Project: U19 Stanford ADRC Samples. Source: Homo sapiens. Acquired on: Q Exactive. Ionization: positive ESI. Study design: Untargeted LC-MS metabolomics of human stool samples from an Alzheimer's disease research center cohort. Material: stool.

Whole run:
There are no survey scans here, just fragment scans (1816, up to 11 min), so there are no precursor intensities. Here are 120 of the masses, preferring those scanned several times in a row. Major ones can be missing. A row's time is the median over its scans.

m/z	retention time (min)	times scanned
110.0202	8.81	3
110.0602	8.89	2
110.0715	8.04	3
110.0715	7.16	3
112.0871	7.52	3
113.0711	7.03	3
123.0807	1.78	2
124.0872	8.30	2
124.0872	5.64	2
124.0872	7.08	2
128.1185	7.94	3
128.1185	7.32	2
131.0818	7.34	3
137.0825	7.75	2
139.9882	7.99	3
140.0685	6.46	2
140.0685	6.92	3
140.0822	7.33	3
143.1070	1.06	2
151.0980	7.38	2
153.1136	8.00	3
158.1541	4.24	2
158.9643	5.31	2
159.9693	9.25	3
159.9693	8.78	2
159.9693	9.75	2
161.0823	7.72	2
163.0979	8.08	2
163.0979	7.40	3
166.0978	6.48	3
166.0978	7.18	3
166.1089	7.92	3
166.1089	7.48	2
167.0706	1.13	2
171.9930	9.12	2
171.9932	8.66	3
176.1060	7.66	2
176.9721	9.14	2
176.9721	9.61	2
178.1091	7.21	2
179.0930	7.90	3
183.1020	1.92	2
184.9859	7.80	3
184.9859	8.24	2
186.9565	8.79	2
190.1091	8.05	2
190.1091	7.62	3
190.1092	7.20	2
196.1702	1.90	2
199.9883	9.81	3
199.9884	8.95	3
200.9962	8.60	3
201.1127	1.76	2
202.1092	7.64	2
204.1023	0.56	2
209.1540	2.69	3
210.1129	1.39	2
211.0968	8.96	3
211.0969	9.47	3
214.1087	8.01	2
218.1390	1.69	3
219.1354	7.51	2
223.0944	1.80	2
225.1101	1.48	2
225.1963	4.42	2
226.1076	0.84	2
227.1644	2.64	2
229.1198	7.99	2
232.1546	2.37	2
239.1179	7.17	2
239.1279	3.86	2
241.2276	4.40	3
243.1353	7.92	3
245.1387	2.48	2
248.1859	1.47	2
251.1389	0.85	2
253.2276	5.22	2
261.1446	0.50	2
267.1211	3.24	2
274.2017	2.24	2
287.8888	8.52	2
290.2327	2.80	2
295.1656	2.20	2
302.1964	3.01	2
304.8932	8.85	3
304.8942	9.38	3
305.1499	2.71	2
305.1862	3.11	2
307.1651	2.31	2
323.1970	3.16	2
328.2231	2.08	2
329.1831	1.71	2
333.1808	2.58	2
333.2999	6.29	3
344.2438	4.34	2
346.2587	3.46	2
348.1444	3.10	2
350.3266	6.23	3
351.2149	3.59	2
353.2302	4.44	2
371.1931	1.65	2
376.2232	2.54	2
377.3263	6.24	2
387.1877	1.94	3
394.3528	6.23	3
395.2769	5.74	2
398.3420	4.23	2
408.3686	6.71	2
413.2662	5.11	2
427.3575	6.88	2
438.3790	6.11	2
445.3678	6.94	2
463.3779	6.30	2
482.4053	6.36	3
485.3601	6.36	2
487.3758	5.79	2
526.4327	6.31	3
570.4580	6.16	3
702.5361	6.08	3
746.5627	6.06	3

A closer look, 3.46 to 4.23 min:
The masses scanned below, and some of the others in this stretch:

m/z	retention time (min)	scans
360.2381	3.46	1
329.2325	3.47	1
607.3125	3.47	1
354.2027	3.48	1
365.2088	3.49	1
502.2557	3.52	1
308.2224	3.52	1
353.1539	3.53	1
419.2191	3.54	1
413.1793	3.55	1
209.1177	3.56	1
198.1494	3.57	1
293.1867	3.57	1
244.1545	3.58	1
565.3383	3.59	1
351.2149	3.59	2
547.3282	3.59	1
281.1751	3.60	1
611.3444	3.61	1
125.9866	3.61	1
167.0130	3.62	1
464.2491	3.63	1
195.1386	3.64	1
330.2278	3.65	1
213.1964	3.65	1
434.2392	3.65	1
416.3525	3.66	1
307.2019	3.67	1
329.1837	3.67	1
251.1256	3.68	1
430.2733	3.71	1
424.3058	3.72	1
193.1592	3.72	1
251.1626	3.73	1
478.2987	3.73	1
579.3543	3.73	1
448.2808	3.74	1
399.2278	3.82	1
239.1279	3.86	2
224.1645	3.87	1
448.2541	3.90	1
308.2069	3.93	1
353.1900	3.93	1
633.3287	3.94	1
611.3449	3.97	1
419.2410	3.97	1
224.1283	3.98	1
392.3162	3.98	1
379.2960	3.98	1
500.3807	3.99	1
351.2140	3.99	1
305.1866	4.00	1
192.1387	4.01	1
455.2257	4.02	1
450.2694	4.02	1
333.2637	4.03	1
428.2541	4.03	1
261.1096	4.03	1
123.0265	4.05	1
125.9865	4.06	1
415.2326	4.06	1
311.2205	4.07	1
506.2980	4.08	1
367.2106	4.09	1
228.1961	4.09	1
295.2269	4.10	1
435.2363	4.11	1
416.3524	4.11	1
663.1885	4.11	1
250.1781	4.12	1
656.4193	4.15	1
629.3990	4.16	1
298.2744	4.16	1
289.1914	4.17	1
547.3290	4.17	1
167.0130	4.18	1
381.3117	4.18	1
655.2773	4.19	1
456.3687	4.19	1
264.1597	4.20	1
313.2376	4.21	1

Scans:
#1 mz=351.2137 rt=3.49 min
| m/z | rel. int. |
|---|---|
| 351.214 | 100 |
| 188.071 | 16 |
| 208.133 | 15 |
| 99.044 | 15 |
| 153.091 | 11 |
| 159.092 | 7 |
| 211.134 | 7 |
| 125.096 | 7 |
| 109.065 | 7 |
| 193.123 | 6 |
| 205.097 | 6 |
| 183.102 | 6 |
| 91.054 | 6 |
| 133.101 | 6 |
Candidate ion formulas, none certain: C16H27N6O3+ 0.51. The first would be C16H26N6O3 as [M+H]+. Under C16H27N6O3+: assigned product ions: 211.134 C12H19O3+, 208.133 C12H18NO2+, 205.097 C11H13N2O2+, 193.123 C12H17O2+, 188.071 C11H10NO2+, 183.102 C10H15O3+, 159.092 C10H11N2+, 153.091 C9H13O2+, 133.101 C10H13+, 125.096 C8H13O+, 109.065 C7H9O+, 99.044 C5H7O2+, 91.054 C7H7+. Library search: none.

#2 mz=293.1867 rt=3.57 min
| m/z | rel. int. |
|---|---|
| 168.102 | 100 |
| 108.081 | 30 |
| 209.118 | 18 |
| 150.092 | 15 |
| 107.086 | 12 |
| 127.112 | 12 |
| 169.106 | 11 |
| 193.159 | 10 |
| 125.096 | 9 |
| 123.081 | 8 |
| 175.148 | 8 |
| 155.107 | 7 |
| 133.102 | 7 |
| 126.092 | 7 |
The ion is C16H25N2O3+. A better scan would help confirm this.
Peak formulas, by exact mass:
- m/z 107.086 C8H11+
- m/z 108.081 C7H10N+
- m/z 123.081 C8H11O+
- m/z 125.096 C8H13O+
- m/z 126.092 C7H12NO+
- m/z 127.112 C8H15O+
- m/z 133.102 C10H13+
- m/z 150.092 C9H12NO+
- m/z 155.107 C9H15O2+
- m/z 168.102 C9H14NO2+
- m/z 175.148 C13H19+
- m/z 193.159 C13H21O+
- m/z 209.118 C12H17O3+ loss of C4H8N2

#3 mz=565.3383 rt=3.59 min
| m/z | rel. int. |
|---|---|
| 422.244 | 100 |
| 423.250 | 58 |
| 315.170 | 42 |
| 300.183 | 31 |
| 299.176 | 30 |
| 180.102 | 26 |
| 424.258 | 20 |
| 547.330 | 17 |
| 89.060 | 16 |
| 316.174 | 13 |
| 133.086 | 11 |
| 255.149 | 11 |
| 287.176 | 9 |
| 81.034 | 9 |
Ion formula probably C32H45N4O5+. A better scan would help confirm this.
Peak formulas, by exact mass:
- m/z 81.034 C5H5O+
- m/z 180.102 C10H14NO2+
- m/z 255.149 C16H19N2O+
- m/z 287.176 C17H23N2O2+
- m/z 299.176 C18H23N2O2+
- m/z 300.183 C18H24N2O2+•
- m/z 315.170 C18H23N2O3+
- m/z 422.244 C25H32N3O3+
- m/z 547.330 C32H43N4O4+ loss of H2O

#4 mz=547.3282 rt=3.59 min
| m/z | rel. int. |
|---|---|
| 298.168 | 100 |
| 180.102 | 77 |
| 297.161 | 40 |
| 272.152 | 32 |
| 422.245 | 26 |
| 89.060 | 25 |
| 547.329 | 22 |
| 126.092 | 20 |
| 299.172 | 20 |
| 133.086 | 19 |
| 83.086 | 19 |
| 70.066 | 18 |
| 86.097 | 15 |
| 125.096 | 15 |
Ion C32H43N4O4+, likely [M+H]+ of C32H42N4O4; structure open. A better scan would help confirm this.
Peak formulas, by exact mass:
- m/z 70.066 C4H8N+
- m/z 83.086 C6H11+
- m/z 86.097 C5H12N+
- m/z 125.096 C8H13O+
- m/z 126.092 C7H12NO+
- m/z 180.102 C10H14NO2+
- m/z 272.152 C16H20N2O2+•
- m/z 297.161 C18H21N2O2+
- m/z 298.168 C18H22N2O2+•
- m/z 422.245 C25H32N3O3+
- m/z 547.329 precursor

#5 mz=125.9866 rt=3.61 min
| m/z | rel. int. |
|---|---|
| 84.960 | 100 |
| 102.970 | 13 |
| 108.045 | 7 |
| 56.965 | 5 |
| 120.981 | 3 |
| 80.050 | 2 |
Probably not a sample metabolite as such: calcium adduct ion, CaC3H4NO2+.

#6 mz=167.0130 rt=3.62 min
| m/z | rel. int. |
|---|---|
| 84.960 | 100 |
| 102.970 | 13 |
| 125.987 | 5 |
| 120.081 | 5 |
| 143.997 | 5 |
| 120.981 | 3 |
Reads as inorganic or metal-containing ion.

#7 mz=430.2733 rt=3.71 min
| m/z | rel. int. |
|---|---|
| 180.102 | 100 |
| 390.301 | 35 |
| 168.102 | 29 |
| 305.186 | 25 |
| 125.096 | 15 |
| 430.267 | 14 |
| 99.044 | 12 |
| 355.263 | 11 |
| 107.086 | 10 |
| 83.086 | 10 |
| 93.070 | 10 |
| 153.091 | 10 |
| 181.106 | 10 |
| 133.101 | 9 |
Small ions: 133.101 C10H13+, 125.096 C8H13O+, 107.086 C8H11+, 99.044 C5H7O2+, 93.070 C7H9+, 83.086 C6H11+. No confident formula. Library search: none.

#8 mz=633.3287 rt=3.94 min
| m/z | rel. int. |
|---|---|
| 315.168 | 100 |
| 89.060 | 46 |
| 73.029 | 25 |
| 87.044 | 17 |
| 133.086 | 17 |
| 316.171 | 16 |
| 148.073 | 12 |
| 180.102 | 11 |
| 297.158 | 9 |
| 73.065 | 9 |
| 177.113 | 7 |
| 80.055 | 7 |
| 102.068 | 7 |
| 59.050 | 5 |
Ion formula probably C33H46N4NaO7+. Another ion of the same compound would help confirm this.
Peak formulas, by exact mass:
- m/z 59.050 C3H7O+
- m/z 73.029 C3H5O2+
- m/z 73.065 C4H9O+
- m/z 87.044 C4H7O2+
- m/z 148.073 C7H11NNaO+
- m/z 180.102 C10H14NO2+
- m/z 297.158 C16H22N2NaO2+

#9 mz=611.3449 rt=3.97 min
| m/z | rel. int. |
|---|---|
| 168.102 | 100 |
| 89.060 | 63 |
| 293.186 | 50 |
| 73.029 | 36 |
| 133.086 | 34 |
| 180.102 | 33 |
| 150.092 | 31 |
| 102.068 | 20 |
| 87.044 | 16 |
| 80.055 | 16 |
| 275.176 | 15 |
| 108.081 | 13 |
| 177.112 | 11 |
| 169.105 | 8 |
Ion formula probably C33H47N4O7+. Class: Tetrapyrroles and derivatives. A better scan would help confirm this.
Peak formulas, by exact mass:
- m/z 73.029 C3H5O2+
- m/z 87.044 C4H7O2+
- m/z 108.081 C7H10N+
- m/z 150.092 C9H12NO+
- m/z 168.102 C9H14NO2+
- m/z 180.102 C10H14NO2+
- m/z 275.176 C16H23N2O2+
- m/z 293.186 C16H25N2O3+

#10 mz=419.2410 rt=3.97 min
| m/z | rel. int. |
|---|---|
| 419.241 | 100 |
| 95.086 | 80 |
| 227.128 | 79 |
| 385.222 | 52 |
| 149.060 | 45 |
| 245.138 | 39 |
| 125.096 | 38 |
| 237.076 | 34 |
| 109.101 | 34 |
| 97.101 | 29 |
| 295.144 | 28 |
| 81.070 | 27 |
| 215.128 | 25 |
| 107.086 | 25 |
Small ions: 125.096 C8H13O+, 109.101 C8H13+, 107.086 C8H11+, 97.101 C7H13+, 95.086 C7H11+, 81.070 C6H9+. No confident formula. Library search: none.

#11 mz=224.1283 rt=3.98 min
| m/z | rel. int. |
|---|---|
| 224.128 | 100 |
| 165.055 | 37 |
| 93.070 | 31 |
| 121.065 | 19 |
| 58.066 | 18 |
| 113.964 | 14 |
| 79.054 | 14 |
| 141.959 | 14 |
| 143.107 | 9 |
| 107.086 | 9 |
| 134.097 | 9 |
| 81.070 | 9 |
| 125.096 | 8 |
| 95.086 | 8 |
Ion formula probably C12H18NO3+.
Peak formulas, by exact mass:
- m/z 58.066 C3H8N+
- m/z 79.054 C6H7+
- m/z 81.070 C6H9+
- m/z 93.070 C7H9+
- m/z 95.086 C7H11+
- m/z 107.086 C8H11+
- m/z 121.065 C8H9O+
- m/z 125.096 C8H13O+ loss of C4H5NO2
- m/z 134.097 C9H12N+ loss of C3H6O3
- m/z 143.107 C8H15O2+ loss of C4H3NO
- m/z 165.055 C9H9O3+ loss of C3H9N
- m/z 224.128 precursor

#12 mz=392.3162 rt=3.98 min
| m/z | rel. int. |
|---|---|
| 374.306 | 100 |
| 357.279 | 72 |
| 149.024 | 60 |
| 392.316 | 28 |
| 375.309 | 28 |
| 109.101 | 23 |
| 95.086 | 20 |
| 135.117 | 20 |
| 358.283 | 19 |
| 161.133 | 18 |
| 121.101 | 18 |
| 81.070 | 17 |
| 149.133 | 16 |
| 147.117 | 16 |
[M+H]+ of C24H41NO3; a weak lead is CC(CCC(=O)O)C1CCC2C3C(O)CC4CC(N)CCC4(C)C3CCC12C or something close to it. Class: Steroids and steroid derivatives.
Ranked candidates for C24H41NO3 [M+H]+:
- CC(CCC(=O)O)C1CCC2C3C(O)CC4CC(N)CCC4(C)C3CCC12C, p=0.12
- CC(CCC(=O)O)C1CCC2C3CCC4CC(N)CCC4(C)C3CC(O)C12C, p=0.08
- something else, p=0.80
Peak formulas, by exact mass:
- m/z 81.070 C6H9+
- m/z 95.086 C7H11+
- m/z 109.101 C8H13+
- m/z 121.101 C9H13+
- m/z 135.117 C10H15+
- m/z 147.117 C11H15+
- m/z 149.024 C8H5O3+
- m/z 149.133 C11H17+
- m/z 161.133 C12H17+
- m/z 357.279 C24H37O2+ loss of H2O + NH3
- m/z 374.306 C24H40NO2+ loss of H2O
- m/z 392.316 precursor

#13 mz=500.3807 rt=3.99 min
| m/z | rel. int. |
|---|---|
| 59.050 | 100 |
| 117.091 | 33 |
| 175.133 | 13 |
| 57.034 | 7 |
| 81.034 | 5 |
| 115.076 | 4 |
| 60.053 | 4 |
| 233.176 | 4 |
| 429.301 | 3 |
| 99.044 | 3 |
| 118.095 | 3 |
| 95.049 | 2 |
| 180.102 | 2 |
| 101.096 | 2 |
Tentatively PPG (8), CC(O)COC(C)COC(C)COC(C)COC(C)COC(C)COC(C)COC(C)CO (C24H50O9, [M+NH4]+).
Ranked candidates for C24H50O9 [M+NH4]+:
- PPG (8), CC(O)COC(C)COC(C)COC(C)COC(C)COC(C)COC(C)COC(C)CO, p=0.58
- CC(O)COC(C)COC(C)COC(C)COCC(C)OCC(C)OCC(C)OCC(C)O, p=0.08
- something else, p=0.34
Peak formulas, by exact mass:
- m/z 57.034 C3H5O+
- m/z 59.050 C3H7O+
- m/z 81.034 C5H5O+
- m/z 115.076 C6H11O2+
- m/z 117.091 C6H13O2+
- m/z 175.133 C9H19O3+

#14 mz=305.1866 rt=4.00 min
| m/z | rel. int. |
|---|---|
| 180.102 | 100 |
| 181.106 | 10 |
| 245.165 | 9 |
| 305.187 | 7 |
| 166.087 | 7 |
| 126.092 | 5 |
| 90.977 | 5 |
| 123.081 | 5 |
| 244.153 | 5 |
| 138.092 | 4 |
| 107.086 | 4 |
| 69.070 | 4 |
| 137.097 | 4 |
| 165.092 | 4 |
Candidate ion formulas, none certain: C17H25N2O3+ 0.88. The first would be C17H24N2O3 as [M+H]+. Under C17H25N2O3+: fragments: 245.165 C15H21N2O+, 180.102 C10H14NO2+, 166.087 C9H12NO2+, 165.092 C10H13O2+, 138.092 C8H12NO+, 137.097 C9H13O+, 126.092 C7H12NO+, 123.081 C8H11O+, 107.086 C8H11+, 69.070 C5H9+. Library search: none.

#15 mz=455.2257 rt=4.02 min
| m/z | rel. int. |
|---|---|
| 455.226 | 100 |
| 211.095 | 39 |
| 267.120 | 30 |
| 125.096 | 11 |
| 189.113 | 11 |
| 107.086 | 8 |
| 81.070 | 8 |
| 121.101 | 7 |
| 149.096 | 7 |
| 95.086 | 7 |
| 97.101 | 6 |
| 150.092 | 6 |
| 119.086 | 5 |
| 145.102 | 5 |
Ion formula probably C21H36NaO9+.
Peak formulas, by exact mass:
- m/z 81.070 C6H9+
- m/z 95.086 C7H11+
- m/z 97.101 C7H13+
- m/z 107.086 C8H11+
- m/z 119.086 C9H11+
- m/z 121.101 C9H13+
- m/z 125.096 C8H13O+
- m/z 145.102 C11H13+
- m/z 149.096 C10H13O+
- m/z 189.113 C9H17O4+
- m/z 211.095 C9H16NaO4+
- m/z 267.120 C12H20NaO5+
- m/z 455.226 precursor

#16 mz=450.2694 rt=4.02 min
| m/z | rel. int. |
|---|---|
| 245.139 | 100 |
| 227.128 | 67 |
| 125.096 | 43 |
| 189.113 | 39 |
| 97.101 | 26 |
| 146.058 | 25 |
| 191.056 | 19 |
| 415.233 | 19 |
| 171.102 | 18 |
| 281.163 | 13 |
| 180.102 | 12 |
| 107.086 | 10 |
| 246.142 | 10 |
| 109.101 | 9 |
Ion formula probably C21H40NO9+.
Peak formulas, by exact mass:
- m/z 97.101 C7H13+
- m/z 107.086 C8H11+
- m/z 109.101 C8H13+
- m/z 125.096 C8H13O+
- m/z 171.102 C9H15O3+
- m/z 180.102 C10H14NO2+
- m/z 189.113 C9H17O4+
- m/z 191.056 C7H11O6+
- m/z 227.128 C12H19O4+
- m/z 245.139 C12H21O5+
- m/z 415.233 C21H35O8+ loss of H2O + NH3

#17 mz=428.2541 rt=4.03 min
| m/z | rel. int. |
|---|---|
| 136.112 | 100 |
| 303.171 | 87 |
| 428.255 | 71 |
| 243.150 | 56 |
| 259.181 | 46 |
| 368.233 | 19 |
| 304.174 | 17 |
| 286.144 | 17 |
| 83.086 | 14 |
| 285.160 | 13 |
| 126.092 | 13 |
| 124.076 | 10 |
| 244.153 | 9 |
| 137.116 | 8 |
Precursor loses C2H4O2 to 368.233. Candidate ion formulas, none certain: C24H34N3O4+ 0.54. The first would be C24H33N3O4 as [M+H]+. Under C24H34N3O4+: peaks explained: 368.233 C22H30N3O2+, 303.171 C17H23N2O3+, 286.144 C17H20NO3+, 285.160 C17H21N2O2+, 259.181 C16H23N2O+, 243.150 C15H19N2O+, 136.112 C9H14N+, 126.092 C7H12NO+, 124.076 C7H10NO+, 83.086 C6H11+. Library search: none.

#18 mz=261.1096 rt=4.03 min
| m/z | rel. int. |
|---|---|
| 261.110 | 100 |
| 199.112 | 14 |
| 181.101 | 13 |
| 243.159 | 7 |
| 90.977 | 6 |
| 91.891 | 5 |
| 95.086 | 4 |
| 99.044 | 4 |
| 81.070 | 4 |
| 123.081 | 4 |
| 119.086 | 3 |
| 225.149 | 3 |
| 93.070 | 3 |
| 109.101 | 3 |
The ion is C13H18NaO4+. Another ion of the same compound would help confirm this.

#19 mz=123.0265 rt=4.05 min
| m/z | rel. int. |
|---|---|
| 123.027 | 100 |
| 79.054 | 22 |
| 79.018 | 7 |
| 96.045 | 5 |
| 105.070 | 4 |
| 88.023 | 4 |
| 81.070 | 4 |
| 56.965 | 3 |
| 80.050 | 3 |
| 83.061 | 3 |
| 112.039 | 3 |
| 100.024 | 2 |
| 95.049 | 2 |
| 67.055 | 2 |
No confident formula. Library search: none.

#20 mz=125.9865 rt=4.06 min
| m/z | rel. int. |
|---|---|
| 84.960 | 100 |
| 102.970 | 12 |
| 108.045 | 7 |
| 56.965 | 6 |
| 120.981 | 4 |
Probably not a sample metabolite as such: calcium adduct ion, CaC3H4NO2+.

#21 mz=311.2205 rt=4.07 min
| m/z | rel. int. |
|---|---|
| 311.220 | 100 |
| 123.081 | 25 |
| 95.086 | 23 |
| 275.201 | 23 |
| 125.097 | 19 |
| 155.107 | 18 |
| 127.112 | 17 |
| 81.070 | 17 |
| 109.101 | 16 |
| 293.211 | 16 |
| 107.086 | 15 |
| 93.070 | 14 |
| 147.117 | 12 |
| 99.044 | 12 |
Precursor loses H2O to 293.211. Small ions: 155.107 C9H15O2+, 147.117 C11H15+, 127.112 C8H15O+, 125.097 C8H13O+, 123.081 C8H11O+, 109.101 C8H13+, 107.086 C8H11+, 99.044 C5H7O2+, 95.086 C7H11+, 93.070 C7H9+, 81.070 C6H9+. No confident formula. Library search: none. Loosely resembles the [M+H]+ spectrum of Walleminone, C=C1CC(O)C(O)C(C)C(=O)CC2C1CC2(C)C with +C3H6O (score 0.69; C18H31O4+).

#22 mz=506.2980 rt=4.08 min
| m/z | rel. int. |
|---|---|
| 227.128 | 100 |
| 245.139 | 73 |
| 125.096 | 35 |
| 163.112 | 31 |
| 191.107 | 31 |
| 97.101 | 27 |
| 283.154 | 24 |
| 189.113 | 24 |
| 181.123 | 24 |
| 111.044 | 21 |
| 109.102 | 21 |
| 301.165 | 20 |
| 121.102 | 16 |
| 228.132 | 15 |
Ion formula probably C24H44NO10+.
Peak formulas, by exact mass:
- m/z 97.101 C7H13+
- m/z 109.102 C8H13+
- m/z 111.044 C6H7O2+
- m/z 121.102 C9H13+
- m/z 125.096 C8H13O+
- m/z 163.112 C11H15O+
- m/z 181.123 C11H17O2+
- m/z 189.113 C9H17O4+
- m/z 191.107 C12H15O2+
- m/z 227.128 C12H19O4+
- m/z 245.139 C12H21O5+
- m/z 283.154 C15H23O5+
- m/z 301.165 C15H25O6+

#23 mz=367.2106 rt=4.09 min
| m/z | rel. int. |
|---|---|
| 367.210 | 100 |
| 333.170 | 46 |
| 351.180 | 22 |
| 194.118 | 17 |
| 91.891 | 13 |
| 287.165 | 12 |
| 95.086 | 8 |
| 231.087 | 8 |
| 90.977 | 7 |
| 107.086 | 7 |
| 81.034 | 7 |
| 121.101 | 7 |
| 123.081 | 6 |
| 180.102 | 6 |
Small ions: 123.081 C8H11O+, 121.101 C9H13+, 107.086 C8H11+, 95.086 C7H11+, 81.034 C5H5O+. No confident formula. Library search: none.

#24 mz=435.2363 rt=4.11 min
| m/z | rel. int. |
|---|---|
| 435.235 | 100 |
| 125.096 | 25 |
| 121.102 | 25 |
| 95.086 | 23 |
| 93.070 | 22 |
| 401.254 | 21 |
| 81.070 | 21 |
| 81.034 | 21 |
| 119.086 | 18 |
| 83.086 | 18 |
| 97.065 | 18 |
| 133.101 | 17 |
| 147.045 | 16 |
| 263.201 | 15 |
Ion C22H36NaO7+, likely [M+Na]+ of C22H36O7; structure open. Another ion of the same compound would help confirm this.
Peak formulas, by exact mass:
- m/z 81.034 C5H5O+
- m/z 81.070 C6H9+
- m/z 83.086 C6H11+
- m/z 93.070 C7H9+
- m/z 95.086 C7H11+
- m/z 97.065 C6H9O+
- m/z 119.086 C9H11+
- m/z 121.102 C9H13+
- m/z 125.096 C8H13O+
- m/z 133.101 C10H13+
- m/z 147.045 C9H7O2+
- m/z 263.201 C17H27O2+
- m/z 435.235 precursor

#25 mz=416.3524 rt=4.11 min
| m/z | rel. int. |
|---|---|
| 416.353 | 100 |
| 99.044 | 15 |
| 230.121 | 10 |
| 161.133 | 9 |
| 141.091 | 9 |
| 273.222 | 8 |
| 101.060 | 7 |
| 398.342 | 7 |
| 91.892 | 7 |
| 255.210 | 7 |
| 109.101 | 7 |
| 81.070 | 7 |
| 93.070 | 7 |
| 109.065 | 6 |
Ion formula probably C27H46NO2+.
Peak formulas, by exact mass:
- m/z 81.070 C6H9+
- m/z 93.070 C7H9+
- m/z 99.044 C5H7O2+
- m/z 101.060 C5H9O2+
- m/z 109.065 C7H9O+
- m/z 109.101 C8H13+
- m/z 141.091 C8H13O2+
- m/z 161.133 C12H17+
- m/z 255.210 C19H27+
- m/z 273.222 C19H29O+
- m/z 398.342 C27H44NO+ loss of H2O
- m/z 416.353 precursor

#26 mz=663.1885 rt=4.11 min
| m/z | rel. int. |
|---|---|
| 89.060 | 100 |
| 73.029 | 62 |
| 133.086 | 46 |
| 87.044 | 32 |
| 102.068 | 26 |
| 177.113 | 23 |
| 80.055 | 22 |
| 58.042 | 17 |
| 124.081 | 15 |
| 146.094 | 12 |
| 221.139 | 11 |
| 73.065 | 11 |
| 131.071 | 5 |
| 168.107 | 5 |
Small ions: 133.086 C6H13O3+, 131.071 C6H11O3+, 89.060 C4H9O2+, 87.044 C4H7O2+, 73.065 C4H9O+, 73.029 C3H5O2+. Often a marker: 133.086 (polyethylene glycol unit), 89.060 (polyethylene glycol unit); isomers are possible. No confident formula. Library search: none.

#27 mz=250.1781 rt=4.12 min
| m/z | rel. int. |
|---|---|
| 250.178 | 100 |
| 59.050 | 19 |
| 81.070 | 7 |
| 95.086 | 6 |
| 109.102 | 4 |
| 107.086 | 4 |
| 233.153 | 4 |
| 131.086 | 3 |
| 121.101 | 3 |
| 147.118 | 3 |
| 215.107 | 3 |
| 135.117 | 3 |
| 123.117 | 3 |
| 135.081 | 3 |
[M+Na]+ of C13H25NO2; a weak lead is 13-aminotridec-8-enoic acid, NCCCCC=CCCCCCCC(=O)O or something close to it. Class: Fatty Acyls. Another ion of the same compound would help confirm this.
Peak formulas, by exact mass:
- m/z 59.050 C3H7O+
- m/z 81.070 C6H9+
- m/z 95.086 C7H11+
- m/z 107.086 C8H11+
- m/z 109.102 C8H13+
- m/z 121.101 C9H13+
- m/z 123.117 C9H15+
- m/z 131.086 C10H11+
- m/z 135.081 C9H11O+
- m/z 135.117 C10H15+
- m/z 147.118 C11H15+
- m/z 250.178 precursor

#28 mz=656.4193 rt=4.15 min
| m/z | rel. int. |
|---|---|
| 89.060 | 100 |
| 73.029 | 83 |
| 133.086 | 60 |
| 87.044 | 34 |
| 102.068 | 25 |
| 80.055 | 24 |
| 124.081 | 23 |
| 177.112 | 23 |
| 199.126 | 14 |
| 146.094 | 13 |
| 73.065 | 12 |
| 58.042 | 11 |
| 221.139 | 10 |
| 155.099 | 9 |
Small ions: 133.086 C6H13O3+, 89.060 C4H9O2+, 87.044 C4H7O2+, 73.065 C4H9O+, 73.029 C3H5O2+. Often a marker: 133.086 (polyethylene glycol unit), 89.060 (polyethylene glycol unit); isomers are possible. No confident formula. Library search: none.

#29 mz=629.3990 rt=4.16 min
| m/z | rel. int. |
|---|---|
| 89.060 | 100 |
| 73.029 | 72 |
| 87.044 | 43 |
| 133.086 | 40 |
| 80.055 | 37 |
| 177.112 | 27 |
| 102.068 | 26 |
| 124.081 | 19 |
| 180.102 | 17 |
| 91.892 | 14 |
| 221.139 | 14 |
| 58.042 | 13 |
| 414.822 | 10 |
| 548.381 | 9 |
Small ions: 133.086 C6H13O3+, 89.060 C4H9O2+, 87.044 C4H7O2+, 73.029 C3H5O2+. Often a marker: 133.086 (polyethylene glycol unit), 89.060 (polyethylene glycol unit); isomers are possible. No confident formula. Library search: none.

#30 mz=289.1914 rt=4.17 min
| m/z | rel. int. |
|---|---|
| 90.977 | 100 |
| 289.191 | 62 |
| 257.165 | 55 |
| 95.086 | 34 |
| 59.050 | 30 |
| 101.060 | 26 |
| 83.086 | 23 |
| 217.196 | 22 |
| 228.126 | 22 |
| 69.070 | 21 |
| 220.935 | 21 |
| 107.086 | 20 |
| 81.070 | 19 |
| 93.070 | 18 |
Precursor loses CH4O to 257.165. Small ions: 107.086 C8H11+, 101.060 C5H9O2+, 95.086 C7H11+, 93.070 C7H9+, 83.086 C6H11+, 81.070 C6H9+, 69.070 C5H9+, 59.050 C3H7O+. No confident formula. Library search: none.

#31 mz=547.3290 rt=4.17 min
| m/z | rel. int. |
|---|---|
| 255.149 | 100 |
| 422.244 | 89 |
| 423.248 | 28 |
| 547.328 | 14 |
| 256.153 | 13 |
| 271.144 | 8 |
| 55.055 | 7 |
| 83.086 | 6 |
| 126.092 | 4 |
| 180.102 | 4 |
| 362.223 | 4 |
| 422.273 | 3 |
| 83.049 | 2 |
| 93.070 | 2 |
Ion C32H43N4O4+, likely [M+H]+ of C32H42N4O4; structure open. Class: Tetrapyrroles and derivatives.
Peak formulas, by exact mass:
- m/z 55.055 C4H7+
- m/z 83.086 C6H11+
- m/z 126.092 C7H12NO+
- m/z 180.102 C10H14NO2+
- m/z 255.149 C16H19N2O+
- m/z 271.144 C16H19N2O2+
- m/z 362.223 C23H28N3O+
- m/z 422.244 C25H32N3O3+
- m/z 547.328 precursor

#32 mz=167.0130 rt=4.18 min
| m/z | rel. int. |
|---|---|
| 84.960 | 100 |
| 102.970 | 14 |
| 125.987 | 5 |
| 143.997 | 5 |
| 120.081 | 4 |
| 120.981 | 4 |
Reads as inorganic or metal-containing ion.

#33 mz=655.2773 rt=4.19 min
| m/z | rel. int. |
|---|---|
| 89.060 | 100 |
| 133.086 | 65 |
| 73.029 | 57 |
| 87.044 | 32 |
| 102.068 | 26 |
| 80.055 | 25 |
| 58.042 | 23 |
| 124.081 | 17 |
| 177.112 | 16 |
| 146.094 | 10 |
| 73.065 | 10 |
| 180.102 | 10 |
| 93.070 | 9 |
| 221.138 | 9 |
Small ions: 133.086 C6H13O3+, 93.070 C7H9+, 89.060 C4H9O2+, 87.044 C4H7O2+, 73.065 C4H9O+, 73.029 C3H5O2+. Often a marker: 133.086 (polyethylene glycol unit), 89.060 (polyethylene glycol unit); isomers are possible. No confident formula. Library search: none.

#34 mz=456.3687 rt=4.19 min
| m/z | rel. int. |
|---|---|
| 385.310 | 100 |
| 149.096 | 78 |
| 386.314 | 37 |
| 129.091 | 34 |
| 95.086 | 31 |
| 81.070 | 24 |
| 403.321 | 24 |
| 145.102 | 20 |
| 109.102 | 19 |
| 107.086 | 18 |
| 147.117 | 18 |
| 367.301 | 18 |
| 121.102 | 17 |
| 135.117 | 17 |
[M+NH4]+ of C26H46O5; a weak lead is CC(O)C(O)CCC(C)C1CCC2C3C(O)CC4CC(O)CCC4(C)C3CC(O)C12C or something close to it. Class: Steroids and steroid derivatives.
Ranked candidates for C26H46O5 [M+NH4]+:
- CC(O)C(O)CCC(C)C1CCC2C3C(O)CC4CC(O)CCC4(C)C3CC(O)C12C, p=0.22
- CC(CCC(O)CCO)C1CCC2C3C(O)CC4CC(O)CCC4(C)C3CC(O)C12C, p=0.13
- something else, p=0.65
Peak formulas, by exact mass:
- m/z 81.070 C6H9+
- m/z 95.086 C7H11+
- m/z 107.086 C8H11+
- m/z 109.102 C8H13+
- m/z 121.102 C9H13+
- m/z 129.091 C7H13O2+
- m/z 135.117 C10H15+
- m/z 145.102 C11H13+
- m/z 147.117 C11H15+
- m/z 149.096 C10H13O+
- m/z 367.301 C26H39O+
- m/z 385.310 C26H41O2+
- m/z 403.321 C26H43O3+ loss of 2 H2O + NH3

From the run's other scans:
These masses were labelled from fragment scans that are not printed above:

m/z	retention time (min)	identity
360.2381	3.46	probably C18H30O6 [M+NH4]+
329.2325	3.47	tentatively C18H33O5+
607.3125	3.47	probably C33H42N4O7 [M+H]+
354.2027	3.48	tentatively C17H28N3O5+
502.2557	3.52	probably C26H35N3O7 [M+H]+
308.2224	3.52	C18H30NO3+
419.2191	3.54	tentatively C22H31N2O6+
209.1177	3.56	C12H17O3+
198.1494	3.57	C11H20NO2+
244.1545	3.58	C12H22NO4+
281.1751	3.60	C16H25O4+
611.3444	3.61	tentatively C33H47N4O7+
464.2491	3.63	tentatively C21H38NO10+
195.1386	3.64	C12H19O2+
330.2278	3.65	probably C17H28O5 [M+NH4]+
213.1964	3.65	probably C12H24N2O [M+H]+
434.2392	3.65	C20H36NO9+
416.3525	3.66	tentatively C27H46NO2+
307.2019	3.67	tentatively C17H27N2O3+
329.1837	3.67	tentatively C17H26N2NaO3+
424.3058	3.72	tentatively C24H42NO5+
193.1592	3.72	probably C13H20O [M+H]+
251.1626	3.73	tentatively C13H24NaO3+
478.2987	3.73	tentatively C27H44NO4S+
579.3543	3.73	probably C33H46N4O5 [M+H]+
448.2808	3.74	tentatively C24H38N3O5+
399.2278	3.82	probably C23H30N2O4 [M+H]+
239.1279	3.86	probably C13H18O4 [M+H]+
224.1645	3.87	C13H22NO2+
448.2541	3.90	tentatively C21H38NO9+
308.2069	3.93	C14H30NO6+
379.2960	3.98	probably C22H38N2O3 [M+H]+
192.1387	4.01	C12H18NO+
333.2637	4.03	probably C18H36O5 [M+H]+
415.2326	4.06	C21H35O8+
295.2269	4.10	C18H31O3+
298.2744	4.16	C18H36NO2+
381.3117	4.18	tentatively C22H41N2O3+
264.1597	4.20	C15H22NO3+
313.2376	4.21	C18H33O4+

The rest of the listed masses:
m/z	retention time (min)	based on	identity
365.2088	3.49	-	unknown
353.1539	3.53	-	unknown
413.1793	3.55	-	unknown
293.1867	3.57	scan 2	probably C16H25N2O3+
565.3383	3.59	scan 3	tentatively C32H45N4O5+
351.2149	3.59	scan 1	unknown
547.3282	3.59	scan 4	probably C32H42N4O4 [M+H]+
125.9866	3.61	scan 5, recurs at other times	probably a calcium adduct ion (perhaps background, or a peak's tail)
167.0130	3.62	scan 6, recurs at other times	probably an inorganic or metal-containing ion (perhaps background, or a peak's tail)
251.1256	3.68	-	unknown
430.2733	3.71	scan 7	unknown
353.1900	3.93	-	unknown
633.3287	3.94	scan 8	tentatively C33H46N4NaO7+
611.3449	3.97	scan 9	tentatively C33H47N4O7+
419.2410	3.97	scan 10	unknown
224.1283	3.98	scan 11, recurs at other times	tentatively C12H18NO3+ (perhaps background, or a peak's tail)
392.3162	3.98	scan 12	tentatively CC(CCC(=O)O)C1CCC2C3C(O)CC4CC(N)CCC4(C)C3CCC12C or an isomer, C24H41NO3 [M+H]+
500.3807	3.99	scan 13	tentatively PPG (8), C24H50O9 [M+NH4]+, usually a lab contaminant
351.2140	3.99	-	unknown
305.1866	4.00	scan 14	unknown
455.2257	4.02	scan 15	tentatively C21H36NaO9+
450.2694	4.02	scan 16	tentatively C21H40NO9+
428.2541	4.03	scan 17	unknown
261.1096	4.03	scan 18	probably C13H18NaO4+
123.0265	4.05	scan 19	unknown
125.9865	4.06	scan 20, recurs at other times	probably a calcium adduct ion (perhaps background, or a peak's tail)
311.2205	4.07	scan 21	unknown
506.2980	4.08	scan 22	tentatively C24H44NO10+
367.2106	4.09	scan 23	unknown
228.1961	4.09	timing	probably [M+H]+ of the molecule that gives 250.1781 (tentatively 13-aminotridec-8-enoic acid or an isomer)
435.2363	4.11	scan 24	probably C22H36O7 [M+Na]+
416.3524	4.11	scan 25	tentatively C27H46NO2+
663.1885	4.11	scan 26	unknown
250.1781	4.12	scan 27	tentatively 13-aminotridec-8-enoic acid or an isomer, C13H25NO2 [M+Na]+
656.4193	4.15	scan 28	unknown
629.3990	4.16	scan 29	unknown
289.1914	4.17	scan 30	unknown
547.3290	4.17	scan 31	probably C32H42N4O4 [M+H]+
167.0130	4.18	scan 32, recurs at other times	probably an inorganic or metal-containing ion (perhaps background, or a peak's tail)
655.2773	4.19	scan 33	unknown
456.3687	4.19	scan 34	tentatively CC(O)C(O)CCC(C)C1CCC2C3C(O)CC4CC(O)CCC4(C)C3CC(O)C12C or an isomer, C26H46O5 [M+NH4]+

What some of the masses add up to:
- At 4.12 min, 2 masses probably come from one molecule, tentatively 13-aminotridec-8-enoic acid or an isomer (C13H25NO2): 250.1781 [M+Na]+ and 228.1961 [M+H]+.